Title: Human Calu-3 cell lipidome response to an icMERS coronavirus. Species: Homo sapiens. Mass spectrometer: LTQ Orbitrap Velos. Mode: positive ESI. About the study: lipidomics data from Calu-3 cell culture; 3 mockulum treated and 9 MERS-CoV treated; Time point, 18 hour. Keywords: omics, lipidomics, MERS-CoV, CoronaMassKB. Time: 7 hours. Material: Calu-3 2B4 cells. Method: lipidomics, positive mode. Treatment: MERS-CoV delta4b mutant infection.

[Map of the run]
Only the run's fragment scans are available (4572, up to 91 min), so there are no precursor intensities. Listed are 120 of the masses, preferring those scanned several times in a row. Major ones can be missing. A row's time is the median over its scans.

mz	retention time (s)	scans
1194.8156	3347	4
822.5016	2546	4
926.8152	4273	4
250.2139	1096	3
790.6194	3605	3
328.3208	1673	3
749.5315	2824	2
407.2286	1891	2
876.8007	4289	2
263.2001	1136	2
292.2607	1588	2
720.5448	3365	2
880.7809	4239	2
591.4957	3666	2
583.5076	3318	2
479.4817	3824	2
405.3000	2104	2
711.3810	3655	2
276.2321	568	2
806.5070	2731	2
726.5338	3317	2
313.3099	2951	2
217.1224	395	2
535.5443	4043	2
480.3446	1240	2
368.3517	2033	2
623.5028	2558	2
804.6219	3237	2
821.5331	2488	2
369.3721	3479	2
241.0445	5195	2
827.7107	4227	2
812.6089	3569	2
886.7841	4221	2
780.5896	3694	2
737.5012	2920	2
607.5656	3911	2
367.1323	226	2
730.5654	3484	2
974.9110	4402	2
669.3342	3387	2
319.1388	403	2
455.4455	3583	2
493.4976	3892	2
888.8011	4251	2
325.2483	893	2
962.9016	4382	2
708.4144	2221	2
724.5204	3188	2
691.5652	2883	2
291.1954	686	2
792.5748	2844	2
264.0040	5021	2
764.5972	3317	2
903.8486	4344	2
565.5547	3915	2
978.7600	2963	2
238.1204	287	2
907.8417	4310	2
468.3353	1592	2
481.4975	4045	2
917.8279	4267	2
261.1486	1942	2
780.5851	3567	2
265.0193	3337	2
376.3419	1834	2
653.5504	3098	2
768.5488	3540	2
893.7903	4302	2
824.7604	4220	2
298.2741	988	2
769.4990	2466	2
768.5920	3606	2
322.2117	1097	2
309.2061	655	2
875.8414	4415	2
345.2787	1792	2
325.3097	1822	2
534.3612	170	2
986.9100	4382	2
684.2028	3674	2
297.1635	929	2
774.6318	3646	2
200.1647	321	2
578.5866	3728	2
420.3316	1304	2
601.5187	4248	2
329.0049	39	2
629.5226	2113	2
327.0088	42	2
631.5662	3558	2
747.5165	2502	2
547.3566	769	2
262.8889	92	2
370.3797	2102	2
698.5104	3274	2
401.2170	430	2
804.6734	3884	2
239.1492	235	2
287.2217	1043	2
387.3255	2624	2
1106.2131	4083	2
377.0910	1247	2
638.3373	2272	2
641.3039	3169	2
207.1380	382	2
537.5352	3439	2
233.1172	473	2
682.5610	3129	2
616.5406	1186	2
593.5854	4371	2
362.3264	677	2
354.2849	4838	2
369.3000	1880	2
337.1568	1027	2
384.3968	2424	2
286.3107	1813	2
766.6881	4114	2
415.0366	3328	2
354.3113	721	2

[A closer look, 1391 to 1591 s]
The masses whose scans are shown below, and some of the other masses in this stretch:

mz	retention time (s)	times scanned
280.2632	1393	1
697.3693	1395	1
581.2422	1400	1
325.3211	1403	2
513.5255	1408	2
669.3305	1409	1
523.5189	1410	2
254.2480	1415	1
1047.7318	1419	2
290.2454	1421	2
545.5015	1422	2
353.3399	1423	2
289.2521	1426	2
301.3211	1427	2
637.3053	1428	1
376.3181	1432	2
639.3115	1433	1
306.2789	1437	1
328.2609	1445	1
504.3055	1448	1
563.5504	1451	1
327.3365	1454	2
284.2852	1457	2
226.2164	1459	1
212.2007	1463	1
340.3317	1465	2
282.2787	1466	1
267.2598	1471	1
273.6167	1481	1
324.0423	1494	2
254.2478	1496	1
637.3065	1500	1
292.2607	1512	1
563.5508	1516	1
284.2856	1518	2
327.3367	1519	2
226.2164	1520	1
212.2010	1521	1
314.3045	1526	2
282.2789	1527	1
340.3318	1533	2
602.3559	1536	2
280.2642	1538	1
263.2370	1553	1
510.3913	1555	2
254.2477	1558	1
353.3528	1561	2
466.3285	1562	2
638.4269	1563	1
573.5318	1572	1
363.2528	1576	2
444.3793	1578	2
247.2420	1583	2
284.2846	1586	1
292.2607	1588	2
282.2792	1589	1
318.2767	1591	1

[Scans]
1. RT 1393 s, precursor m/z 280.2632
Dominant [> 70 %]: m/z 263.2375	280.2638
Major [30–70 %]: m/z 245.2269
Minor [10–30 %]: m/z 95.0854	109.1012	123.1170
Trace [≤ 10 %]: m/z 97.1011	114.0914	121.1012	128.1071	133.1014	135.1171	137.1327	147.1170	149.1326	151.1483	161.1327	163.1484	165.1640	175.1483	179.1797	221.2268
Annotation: The ion is C18H34NO+. (p = 0.99).
Fragment ions:
  m/z 280.2638 precursor
  m/z 263.2375 C18H31O+ loss of NH3
  m/z 245.2269 C18H29+ loss of H2O + NH3
  m/z 221.2268 C16H29+ loss of C2H5NO
  m/z 179.1797 C13H23+
  m/z 165.1640 C12H21+
  m/z 163.1484 C12H19+
  m/z 151.1483 C11H19+
  m/z 149.1326 C11H17+
  m/z 147.1170 C11H15+
  m/z 137.1327 C10H17+
  m/z 135.1171 C10H15+
  m/z 133.1014 C10H13+
  m/z 128.1071 C7H14NO+
  m/z 123.1170 C9H15+
  m/z 121.1012 C9H13+
  m/z 114.0914 C6H12NO+
  m/z 109.1012 C8H13+
  m/z 97.1011 C7H13+
  m/z 95.0854 C7H11+

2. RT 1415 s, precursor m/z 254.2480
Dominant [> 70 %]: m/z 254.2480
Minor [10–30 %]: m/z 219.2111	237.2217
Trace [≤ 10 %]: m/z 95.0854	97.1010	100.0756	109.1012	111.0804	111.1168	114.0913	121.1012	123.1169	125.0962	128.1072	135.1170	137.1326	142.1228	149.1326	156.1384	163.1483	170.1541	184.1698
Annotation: C16H32NO+; most likely C16H31NO as [M+H]+. No structure assigned. (p = 0.91). Class: Fatty Acyls.
Fragment ions:
  m/z 254.2480 precursor
  m/z 237.2217 C16H29O+ loss of NH3
  m/z 219.2111 C16H27+ loss of H2O + NH3
  m/z 184.1698 C11H22NO+ loss of C5H10
  m/z 170.1541 C10H20NO+ loss of C6H12
  m/z 156.1384 C9H18NO+ loss of C7H14
  m/z 142.1228 C8H16NO+
  m/z 137.1326 C10H17+
  m/z 135.1170 C10H15+
  m/z 128.1072 C7H14NO+
  m/z 125.0962 C8H13O+
  m/z 123.1169 C9H15+
  m/z 121.1012 C9H13+
  m/z 114.0913 C6H12NO+
  m/z 111.1168 C8H15+
  m/z 111.0804 C7H11O+
  m/z 109.1012 C8H13+
  m/z 100.0756 C5H10NO+
  m/z 97.1010 C7H13+
  m/z 95.0854 C7H11+

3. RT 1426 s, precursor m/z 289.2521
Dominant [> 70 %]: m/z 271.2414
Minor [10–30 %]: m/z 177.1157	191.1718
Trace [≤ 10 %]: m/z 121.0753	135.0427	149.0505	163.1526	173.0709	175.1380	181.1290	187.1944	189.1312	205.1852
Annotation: The ion is C20H33O+. (p = 0.94).
Fragment ions:
  m/z 271.2414 C20H31+ loss of H2O

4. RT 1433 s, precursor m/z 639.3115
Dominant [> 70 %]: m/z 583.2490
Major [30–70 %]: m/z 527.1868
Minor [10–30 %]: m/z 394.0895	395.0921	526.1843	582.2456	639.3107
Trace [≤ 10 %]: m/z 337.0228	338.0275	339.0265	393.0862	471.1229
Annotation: Mass differences fit C4H8 to 583.2490. Formula candidates: C31H47N2O12+ 0.11. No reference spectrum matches.

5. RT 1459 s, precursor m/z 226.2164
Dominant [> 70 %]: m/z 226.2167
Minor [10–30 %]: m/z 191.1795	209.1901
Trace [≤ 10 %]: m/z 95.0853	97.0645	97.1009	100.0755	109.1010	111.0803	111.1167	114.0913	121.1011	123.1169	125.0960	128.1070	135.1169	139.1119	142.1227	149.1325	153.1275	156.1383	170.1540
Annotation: The ion is C14H28NO+. (p = 0.92). Class: Fatty Acyls.
Fragment ions:
  m/z 226.2167 precursor
  m/z 209.1901 C14H25O+ loss of NH3
  m/z 191.1795 C14H23+ loss of H2O + NH3
  m/z 170.1540 C10H20NO+ loss of C4H8
  m/z 156.1383 C9H18NO+ loss of C5H10
  m/z 153.1275 C10H17O+ loss of C4H11N
  m/z 149.1325 C11H17+
  m/z 142.1227 C8H16NO+ loss of C6H12
  m/z 139.1119 C9H15O+ loss of C5H13N
  m/z 128.1070 C7H14NO+ loss of C7H14
  m/z 125.0960 C8H13O+
  m/z 123.1169 C9H15+
  m/z 121.1011 C9H13+
  m/z 114.0913 C6H12NO+
  m/z 111.1167 C8H15+
  m/z 111.0803 C7H11O+
  m/z 109.1010 C8H13+
  m/z 100.0755 C5H10NO+
  m/z 97.1009 C7H13+
  m/z 97.0645 C6H9O+
  m/z 95.0853 C7H11+

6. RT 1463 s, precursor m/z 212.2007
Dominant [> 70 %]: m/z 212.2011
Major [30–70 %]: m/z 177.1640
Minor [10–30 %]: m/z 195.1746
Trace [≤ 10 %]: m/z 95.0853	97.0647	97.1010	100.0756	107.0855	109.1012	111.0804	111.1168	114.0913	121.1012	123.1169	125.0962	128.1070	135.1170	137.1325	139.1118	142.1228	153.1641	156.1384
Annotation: Level 3: related to the [M+H]+ ion of delta-Tridecalactone, CCCCCCCCC1CCCC(=O)O1, with +HN -O (-0.9840 Da). That gives C13H25NO ([M+H]+). Reads as O replaced by NH (such as acid to amide). The scaffold is a hypothesis.
Fragment ions:
  m/z 212.2011 precursor
  m/z 195.1746 C13H23O+ loss of NH3
  m/z 177.1640 C13H21+ loss of H2O + NH3
  m/z 156.1384 C9H18NO+ loss of C4H8
  m/z 142.1228 C8H16NO+ loss of C5H10
  m/z 139.1118 C9H15O+ loss of C4H11N
  m/z 137.1325 C10H17+ loss of C3H9NO
  m/z 135.1170 C10H15+
  m/z 128.1070 C7H14NO+ loss of C6H12
  m/z 125.0962 C8H13O+ loss of C5H13N
  m/z 123.1169 C9H15+ loss of C4H11NO
  m/z 114.0913 C6H12NO+ loss of C7H14
  m/z 111.1168 C8H15+
  m/z 109.1012 C8H13+
  m/z 107.0855 C8H11+
  m/z 100.0756 C5H10NO+
  m/z 97.1010 C7H13+
  m/z 95.0853 C7H11+

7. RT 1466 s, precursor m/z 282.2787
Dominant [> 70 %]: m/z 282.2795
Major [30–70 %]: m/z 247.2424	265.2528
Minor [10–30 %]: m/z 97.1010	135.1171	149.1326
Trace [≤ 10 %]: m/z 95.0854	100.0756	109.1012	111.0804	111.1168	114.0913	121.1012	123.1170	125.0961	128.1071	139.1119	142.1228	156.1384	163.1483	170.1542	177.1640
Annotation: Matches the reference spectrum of FA 18:1 amide: C18H35NO, ion [M+H]+. (fatty acid amide).
Fragment ions:
  m/z 282.2795 precursor
  m/z 265.2528 C18H33O+ loss of NH3
  m/z 247.2424 C18H31+ loss of H2O + NH3
  m/z 170.1542 C10H20NO+
  m/z 156.1384 C9H18NO+
  m/z 149.1326 C11H17+
  m/z 142.1228 C8H16NO+
  m/z 139.1119 C9H15O+
  m/z 135.1171 C10H15+
  m/z 128.1071 C7H14NO+
  m/z 125.0961 C8H13O+
  m/z 123.1170 C9H15+
  m/z 121.1012 C9H13+
  m/z 114.0913 C6H12NO+
  m/z 111.1168 C8H15+
  m/z 111.0804 C7H11O+
  m/z 109.1012 C8H13+
  m/z 100.0756 C5H10NO+
  m/z 97.1010 C7H13+
  m/z 95.0854 C7H11+

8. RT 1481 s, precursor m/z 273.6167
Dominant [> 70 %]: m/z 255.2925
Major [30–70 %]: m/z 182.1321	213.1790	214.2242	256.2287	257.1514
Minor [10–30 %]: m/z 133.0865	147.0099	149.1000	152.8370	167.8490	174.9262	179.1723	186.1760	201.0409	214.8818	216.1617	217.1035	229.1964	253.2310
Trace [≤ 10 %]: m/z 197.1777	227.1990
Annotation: No confident formula. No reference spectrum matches.

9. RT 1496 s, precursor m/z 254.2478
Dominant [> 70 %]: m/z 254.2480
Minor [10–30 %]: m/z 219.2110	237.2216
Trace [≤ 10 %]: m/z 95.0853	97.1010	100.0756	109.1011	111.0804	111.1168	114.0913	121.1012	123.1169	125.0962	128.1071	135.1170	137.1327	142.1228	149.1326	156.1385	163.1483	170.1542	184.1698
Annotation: C16H32NO+; most likely C16H31NO as [M+H]+. No structure assigned. (p = 0.91). Class: Fatty Acyls.
Fragment ions:
  m/z 254.2480 precursor
  m/z 237.2216 C16H29O+ loss of NH3
  m/z 219.2110 C16H27+ loss of H2O + NH3
  m/z 184.1698 C11H22NO+ loss of C5H10
  m/z 170.1542 C10H20NO+ loss of C6H12
  m/z 156.1385 C9H18NO+ loss of C7H14
  m/z 142.1228 C8H16NO+
  m/z 137.1327 C10H17+
  m/z 135.1170 C10H15+
  m/z 128.1071 C7H14NO+
  m/z 125.0962 C8H13O+
  m/z 123.1169 C9H15+
  m/z 121.1012 C9H13+
  m/z 114.0913 C6H12NO+
  m/z 111.1168 C8H15+
  m/z 111.0804 C7H11O+
  m/z 109.1011 C8H13+
  m/z 100.0756 C5H10NO+
  m/z 97.1010 C7H13+
  m/z 95.0853 C7H11+

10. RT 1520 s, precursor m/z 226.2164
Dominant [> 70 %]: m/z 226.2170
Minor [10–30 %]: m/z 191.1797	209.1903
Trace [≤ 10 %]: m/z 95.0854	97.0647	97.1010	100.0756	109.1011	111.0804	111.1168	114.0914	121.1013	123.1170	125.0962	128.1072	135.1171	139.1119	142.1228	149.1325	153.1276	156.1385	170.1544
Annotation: The ion is C14H28NO+. (p = 0.92). Class: Fatty Acyls.
Fragment ions:
  m/z 226.2170 precursor
  m/z 209.1903 C14H25O+ loss of NH3
  m/z 191.1797 C14H23+ loss of H2O + NH3
  m/z 170.1544 C10H20NO+ loss of C4H8
  m/z 156.1385 C9H18NO+ loss of C5H10
  m/z 153.1276 C10H17O+ loss of C4H11N
  m/z 149.1325 C11H17+
  m/z 142.1228 C8H16NO+ loss of C6H12
  m/z 139.1119 C9H15O+ loss of C5H13N
  m/z 128.1072 C7H14NO+ loss of C7H14
  m/z 125.0962 C8H13O+
  m/z 123.1170 C9H15+
  m/z 121.1013 C9H13+
  m/z 114.0914 C6H12NO+
  m/z 111.1168 C8H15+
  m/z 111.0804 C7H11O+
  m/z 109.1011 C8H13+
  m/z 100.0756 C5H10NO+
  m/z 97.1010 C7H13+
  m/z 97.0647 C6H9O+
  m/z 95.0854 C7H11+

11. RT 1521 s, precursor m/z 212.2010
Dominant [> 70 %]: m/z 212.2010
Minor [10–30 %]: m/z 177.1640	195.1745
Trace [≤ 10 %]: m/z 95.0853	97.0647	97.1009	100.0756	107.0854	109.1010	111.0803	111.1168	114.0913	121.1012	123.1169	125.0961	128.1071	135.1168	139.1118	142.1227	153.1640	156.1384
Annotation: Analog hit: delta-Tridecalactone | CCCCCCCCC1CCCC(=O)O1 | [M+H]+ | delta -0.9840 | +HN -O. Likely C13H25NO, observed as [M+H]+. Most simply O replaced by NH (such as acid to amide), position undetermined. Treat the relationship as a lead only.
Fragment ions:
  m/z 212.2010 precursor
  m/z 195.1745 C13H23O+ loss of NH3
  m/z 177.1640 C13H21+ loss of H2O + NH3
  m/z 156.1384 C9H18NO+ loss of C4H8
  m/z 142.1227 C8H16NO+ loss of C5H10
  m/z 139.1118 C9H15O+ loss of C4H11N
  m/z 135.1168 C10H15+
  m/z 128.1071 C7H14NO+ loss of C6H12
  m/z 125.0961 C8H13O+ loss of C5H13N
  m/z 123.1169 C9H15+ loss of C4H11NO
  m/z 114.0913 C6H12NO+ loss of C7H14
  m/z 111.1168 C8H15+
  m/z 109.1010 C8H13+
  m/z 107.0854 C8H11+
  m/z 100.0756 C5H10NO+
  m/z 97.1009 C7H13+
  m/z 95.0853 C7H11+

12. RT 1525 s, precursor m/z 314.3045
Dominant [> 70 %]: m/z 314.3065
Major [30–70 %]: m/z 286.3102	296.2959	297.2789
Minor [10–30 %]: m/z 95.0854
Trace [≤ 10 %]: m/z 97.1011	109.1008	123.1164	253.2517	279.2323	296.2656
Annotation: Tentative: Heptadecanoyl Ethanolamide (C19H39NO2, [M+H]+), CCCCCCCCCCCCCCCCC(=O)NCCO, or a close isomer. Chain isomers are possible. Compound class: Organic nitrogen compounds / Organonitrogen compounds.
Fragment ions:
  m/z 314.3065 precursor
  m/z 297.2789 C19H37O2+ loss of NH3
  m/z 296.2959 C19H38NO+ loss of H2O
  m/z 253.2517 C17H33O+ loss of C2H7NO
  m/z 123.1164 C9H15+
  m/z 109.1008 C8H13+
  m/z 97.1011 C7H13+
  m/z 95.0854 C7H11+

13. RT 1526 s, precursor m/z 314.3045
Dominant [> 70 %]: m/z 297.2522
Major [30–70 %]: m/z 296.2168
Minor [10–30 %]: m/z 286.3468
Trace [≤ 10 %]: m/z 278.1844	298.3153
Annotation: The ion is C19H40NO2+. A better scan would help confirm this. Some main peaks are unassigned, so the spectrum may be mixed.

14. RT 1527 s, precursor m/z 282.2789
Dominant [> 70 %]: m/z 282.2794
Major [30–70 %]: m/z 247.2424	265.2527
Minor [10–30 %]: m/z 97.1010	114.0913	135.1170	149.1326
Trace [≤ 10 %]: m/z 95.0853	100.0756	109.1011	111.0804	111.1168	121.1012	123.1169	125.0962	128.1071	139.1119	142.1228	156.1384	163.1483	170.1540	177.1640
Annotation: FA 18:1 amide, C18H35NO, [M+H]+ (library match). Belongs to fatty acid amide.
Fragment ions:
  m/z 282.2794 precursor
  m/z 265.2527 C18H33O+ loss of NH3
  m/z 247.2424 C18H31+ loss of H2O + NH3
  m/z 170.1540 C10H20NO+
  m/z 156.1384 C9H18NO+
  m/z 149.1326 C11H17+
  m/z 142.1228 C8H16NO+
  m/z 139.1119 C9H15O+
  m/z 135.1170 C10H15+
  m/z 128.1071 C7H14NO+
  m/z 125.0962 C8H13O+
  m/z 123.1169 C9H15+
  m/z 121.1012 C9H13+
  m/z 114.0913 C6H12NO+
  m/z 111.1168 C8H15+
  m/z 111.0804 C7H11O+
  m/z 109.1011 C8H13+
  m/z 100.0756 C5H10NO+
  m/z 97.1010 C7H13+
  m/z 95.0853 C7H11+

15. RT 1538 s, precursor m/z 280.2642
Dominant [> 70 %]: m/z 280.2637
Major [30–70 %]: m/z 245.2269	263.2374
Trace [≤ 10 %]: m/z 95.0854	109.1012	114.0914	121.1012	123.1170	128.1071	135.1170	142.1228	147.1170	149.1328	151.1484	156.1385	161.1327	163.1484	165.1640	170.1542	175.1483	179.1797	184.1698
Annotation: The ion is C18H34NO+. (p = 1.00). Class: Fatty Acyls.
Fragment ions:
  m/z 280.2637 precursor
  m/z 263.2374 C18H31O+ loss of NH3
  m/z 245.2269 C18H29+ loss of H2O + NH3
  m/z 184.1698 C11H22NO+ loss of C7H12
  m/z 179.1797 C13H23+
  m/z 170.1542 C10H20NO+
  m/z 165.1640 C12H21+
  m/z 163.1484 C12H19+
  m/z 156.1385 C9H18NO+
  m/z 151.1484 C11H19+
  m/z 149.1328 C11H17+
  m/z 147.1170 C11H15+
  m/z 142.1228 C8H16NO+
  m/z 135.1170 C10H15+
  m/z 128.1071 C7H14NO+
  m/z 123.1170 C9H15+
  m/z 121.1012 C9H13+
  m/z 114.0914 C6H12NO+
  m/z 109.1012 C8H13+
  m/z 95.0854 C7H11+

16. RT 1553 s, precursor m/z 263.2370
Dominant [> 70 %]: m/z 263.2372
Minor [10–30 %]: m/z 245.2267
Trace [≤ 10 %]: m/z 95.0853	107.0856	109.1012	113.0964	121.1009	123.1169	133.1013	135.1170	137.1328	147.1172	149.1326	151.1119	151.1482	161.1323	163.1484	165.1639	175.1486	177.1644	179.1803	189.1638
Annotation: The ion is C18H31O+. (p = 1.00). Class: Fatty Acyls.
Fragment ions:
  m/z 263.2372 precursor
  m/z 245.2267 C18H29+ loss of H2O
  m/z 189.1638 C14H21+ loss of C4H10O
  m/z 179.1803 C13H23+ loss of C5H8O
  m/z 177.1644 C13H21+ loss of C5H10O
  m/z 175.1486 C13H19+ loss of C5H12O
  m/z 165.1639 C12H21+ loss of C6H10O
  m/z 163.1484 C12H19+
  m/z 161.1323 C12H17+
  m/z 151.1482 C11H19+
  m/z 151.1119 C10H15O+
  m/z 149.1326 C11H17+
  m/z 147.1172 C11H15+
  m/z 137.1328 C10H17+
  m/z 135.1170 C10H15+
  m/z 133.1013 C10H13+
  m/z 123.1169 C9H15+
  m/z 121.1009 C9H13+
  m/z 113.0964 C7H13O+
  m/z 109.1012 C8H13+
  m/z 107.0856 C8H11+
  m/z 95.0853 C7H11+

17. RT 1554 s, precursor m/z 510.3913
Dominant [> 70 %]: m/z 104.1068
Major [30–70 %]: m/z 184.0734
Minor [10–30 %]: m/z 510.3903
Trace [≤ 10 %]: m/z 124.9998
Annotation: LPC O-18:0, C26H56NO6P, [M+H]+ (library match). Class: ether lysophosphatidylcholine.
Fragment ions:
  m/z 510.3903 precursor
  m/z 184.0734 C5H15NO4P+
  m/z 124.9998 C2H6O4P+
  m/z 104.1068 C5H14NO+

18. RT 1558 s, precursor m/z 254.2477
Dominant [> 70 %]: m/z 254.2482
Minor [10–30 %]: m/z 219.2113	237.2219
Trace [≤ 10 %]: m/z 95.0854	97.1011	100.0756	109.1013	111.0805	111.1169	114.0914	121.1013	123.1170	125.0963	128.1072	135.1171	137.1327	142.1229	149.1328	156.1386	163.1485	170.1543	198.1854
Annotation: C16H32NO+; most likely C16H31NO as [M+H]+. No structure assigned. (p = 0.91). Class: Fatty Acyls.
Fragment ions:
  m/z 254.2482 precursor
  m/z 237.2219 C16H29O+ loss of NH3
  m/z 219.2113 C16H27+ loss of H2O + NH3
  m/z 198.1854 C12H24NO+ loss of C4H8
  m/z 170.1543 C10H20NO+ loss of C6H12
  m/z 156.1386 C9H18NO+ loss of C7H14
  m/z 142.1229 C8H16NO+
  m/z 137.1327 C10H17+
  m/z 135.1171 C10H15+
  m/z 128.1072 C7H14NO+
  m/z 125.0963 C8H13O+
  m/z 123.1170 C9H15+
  m/z 121.1013 C9H13+
  m/z 114.0914 C6H12NO+
  m/z 111.1169 C8H15+
  m/z 111.0805 C7H11O+
  m/z 109.1013 C8H13+
  m/z 100.0756 C5H10NO+
  m/z 97.1011 C7H13+
  m/z 95.0854 C7H11+

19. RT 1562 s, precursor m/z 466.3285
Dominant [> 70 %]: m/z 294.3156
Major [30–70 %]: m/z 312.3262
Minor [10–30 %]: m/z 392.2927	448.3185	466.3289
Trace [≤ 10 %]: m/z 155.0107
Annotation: C23H49NO6P+; most likely C23H48NO6P as [M+H]+. No structure assigned. (p = 0.98). Class: Glycerophospholipids.
Fragment ions:
  m/z 466.3289 precursor
  m/z 448.3185 C23H47NO5P+ loss of H2O
  m/z 392.2927 C20H43NO4P+ loss of C3H6O2
  m/z 312.3262 C20H42NO+
  m/z 294.3156 C20H40N+
  m/z 155.0107 C3H8O5P+

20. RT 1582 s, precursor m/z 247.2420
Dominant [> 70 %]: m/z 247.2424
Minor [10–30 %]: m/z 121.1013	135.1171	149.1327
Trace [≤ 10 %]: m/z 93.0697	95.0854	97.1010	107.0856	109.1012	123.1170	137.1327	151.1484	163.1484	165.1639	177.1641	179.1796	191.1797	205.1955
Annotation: The ion is C18H31+. (p = 1.00).
Fragment ions:
  m/z 247.2424 precursor
  m/z 205.1955 C15H25+ loss of C3H6
  m/z 191.1797 C14H23+ loss of C4H8
  m/z 179.1796 C13H23+ loss of C5H8
  m/z 177.1641 C13H21+ loss of C5H10
  m/z 165.1639 C12H21+ loss of C6H10
  m/z 163.1484 C12H19+ loss of C6H12
  m/z 151.1484 C11H19+ loss of C7H12
  m/z 149.1327 C11H17+ loss of C7H14
  m/z 137.1327 C10H17+
  m/z 135.1171 C10H15+
  m/z 123.1170 C9H15+
  m/z 121.1013 C9H13+
  m/z 109.1012 C8H13+
  m/z 107.0856 C8H11+
  m/z 97.1010 C7H13+
  m/z 95.0854 C7H11+
  m/z 93.0697 C7H9+

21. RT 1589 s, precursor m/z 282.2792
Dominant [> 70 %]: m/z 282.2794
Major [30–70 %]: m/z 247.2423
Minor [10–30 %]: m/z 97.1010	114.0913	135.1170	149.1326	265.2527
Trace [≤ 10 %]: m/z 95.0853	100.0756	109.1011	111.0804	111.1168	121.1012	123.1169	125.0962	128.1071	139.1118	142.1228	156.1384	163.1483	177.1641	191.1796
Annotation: Lipid FA 18:1 amide (C18H35NO, [M+H]+), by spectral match. The chain is known only by its carbons and double bonds. (fatty acid amide).
Fragment ions:
  m/z 282.2794 precursor
  m/z 265.2527 C18H33O+ loss of NH3
  m/z 247.2423 C18H31+ loss of H2O + NH3
  m/z 156.1384 C9H18NO+
  m/z 149.1326 C11H17+
  m/z 142.1228 C8H16NO+
  m/z 139.1118 C9H15O+
  m/z 135.1170 C10H15+
  m/z 128.1071 C7H14NO+
  m/z 125.0962 C8H13O+
  m/z 123.1169 C9H15+
  m/z 121.1012 C9H13+
  m/z 114.0913 C6H12NO+
  m/z 111.1168 C8H15+
  m/z 111.0804 C7H11O+
  m/z 109.1011 C8H13+
  m/z 100.0756 C5H10NO+
  m/z 97.1010 C7H13+
  m/z 95.0853 C7H11+

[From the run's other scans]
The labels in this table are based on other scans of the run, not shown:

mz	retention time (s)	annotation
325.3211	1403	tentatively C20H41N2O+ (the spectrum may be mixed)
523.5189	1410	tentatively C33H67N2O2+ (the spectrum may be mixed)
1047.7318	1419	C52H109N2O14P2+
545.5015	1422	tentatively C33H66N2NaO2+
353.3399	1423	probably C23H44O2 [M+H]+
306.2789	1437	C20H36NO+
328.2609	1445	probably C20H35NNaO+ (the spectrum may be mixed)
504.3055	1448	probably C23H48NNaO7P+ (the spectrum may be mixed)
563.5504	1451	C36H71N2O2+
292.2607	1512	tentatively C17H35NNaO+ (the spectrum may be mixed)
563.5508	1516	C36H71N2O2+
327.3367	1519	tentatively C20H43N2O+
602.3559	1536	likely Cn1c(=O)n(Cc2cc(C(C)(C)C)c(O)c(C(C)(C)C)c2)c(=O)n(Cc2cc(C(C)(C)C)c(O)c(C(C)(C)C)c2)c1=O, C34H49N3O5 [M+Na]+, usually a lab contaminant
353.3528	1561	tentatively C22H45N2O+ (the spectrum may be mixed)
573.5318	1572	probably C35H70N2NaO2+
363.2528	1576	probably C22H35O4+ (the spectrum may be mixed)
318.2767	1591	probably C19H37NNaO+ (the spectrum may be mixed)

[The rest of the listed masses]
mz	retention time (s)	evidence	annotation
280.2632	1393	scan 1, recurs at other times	C18H34NO+ (perhaps background, or a peak's tail)
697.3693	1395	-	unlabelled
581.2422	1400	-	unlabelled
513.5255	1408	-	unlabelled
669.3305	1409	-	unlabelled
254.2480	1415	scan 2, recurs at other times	probably C16H31NO [M+H]+ (perhaps background, or a peak's tail)
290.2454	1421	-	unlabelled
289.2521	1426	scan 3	C20H33O+
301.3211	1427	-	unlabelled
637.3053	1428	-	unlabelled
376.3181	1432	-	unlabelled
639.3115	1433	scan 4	unlabelled
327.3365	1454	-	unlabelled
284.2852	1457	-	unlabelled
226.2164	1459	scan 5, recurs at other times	C14H28NO+ (perhaps background, or a peak's tail)
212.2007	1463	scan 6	probably C13H25NO [M+H]+
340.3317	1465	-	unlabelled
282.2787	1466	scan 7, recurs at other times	putatively FA 18:1 amide, C18H35NO [M+H]+, usually a lab contaminant (perhaps background, or a peak's tail)
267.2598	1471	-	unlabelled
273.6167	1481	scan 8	unlabelled
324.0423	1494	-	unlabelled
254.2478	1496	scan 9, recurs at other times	probably C16H31NO [M+H]+ (perhaps background, or a peak's tail)
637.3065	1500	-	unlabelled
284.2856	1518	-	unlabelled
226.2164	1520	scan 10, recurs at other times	C14H28NO+ (perhaps background, or a peak's tail)
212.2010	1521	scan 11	probably C13H25NO [M+H]+
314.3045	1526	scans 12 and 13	tentatively Heptadecanoyl Ethanolamide or an isomer, C19H39NO2 [M+H]+
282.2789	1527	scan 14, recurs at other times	putatively FA 18:1 amide, C18H35NO [M+H]+, usually a lab contaminant (perhaps background, or a peak's tail)
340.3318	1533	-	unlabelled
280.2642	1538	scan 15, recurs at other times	C18H34NO+ (perhaps background, or a peak's tail)
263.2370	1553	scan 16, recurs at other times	C18H31O+ (perhaps background, or a peak's tail)
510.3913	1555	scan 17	putatively LPC O-18:0, C26H56NO6P [M+H]+
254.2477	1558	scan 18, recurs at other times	probably C16H31NO [M+H]+ (perhaps background, or a peak's tail)
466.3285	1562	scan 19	probably C23H48NO6P [M+H]+
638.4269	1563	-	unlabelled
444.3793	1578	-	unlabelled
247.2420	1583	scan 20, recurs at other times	C18H31+ (perhaps background, or a peak's tail)
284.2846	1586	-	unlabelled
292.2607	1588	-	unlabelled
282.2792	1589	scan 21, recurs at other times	putatively FA 18:1 amide, C18H35NO [M+H]+, usually a lab contaminant (perhaps background, or a peak's tail)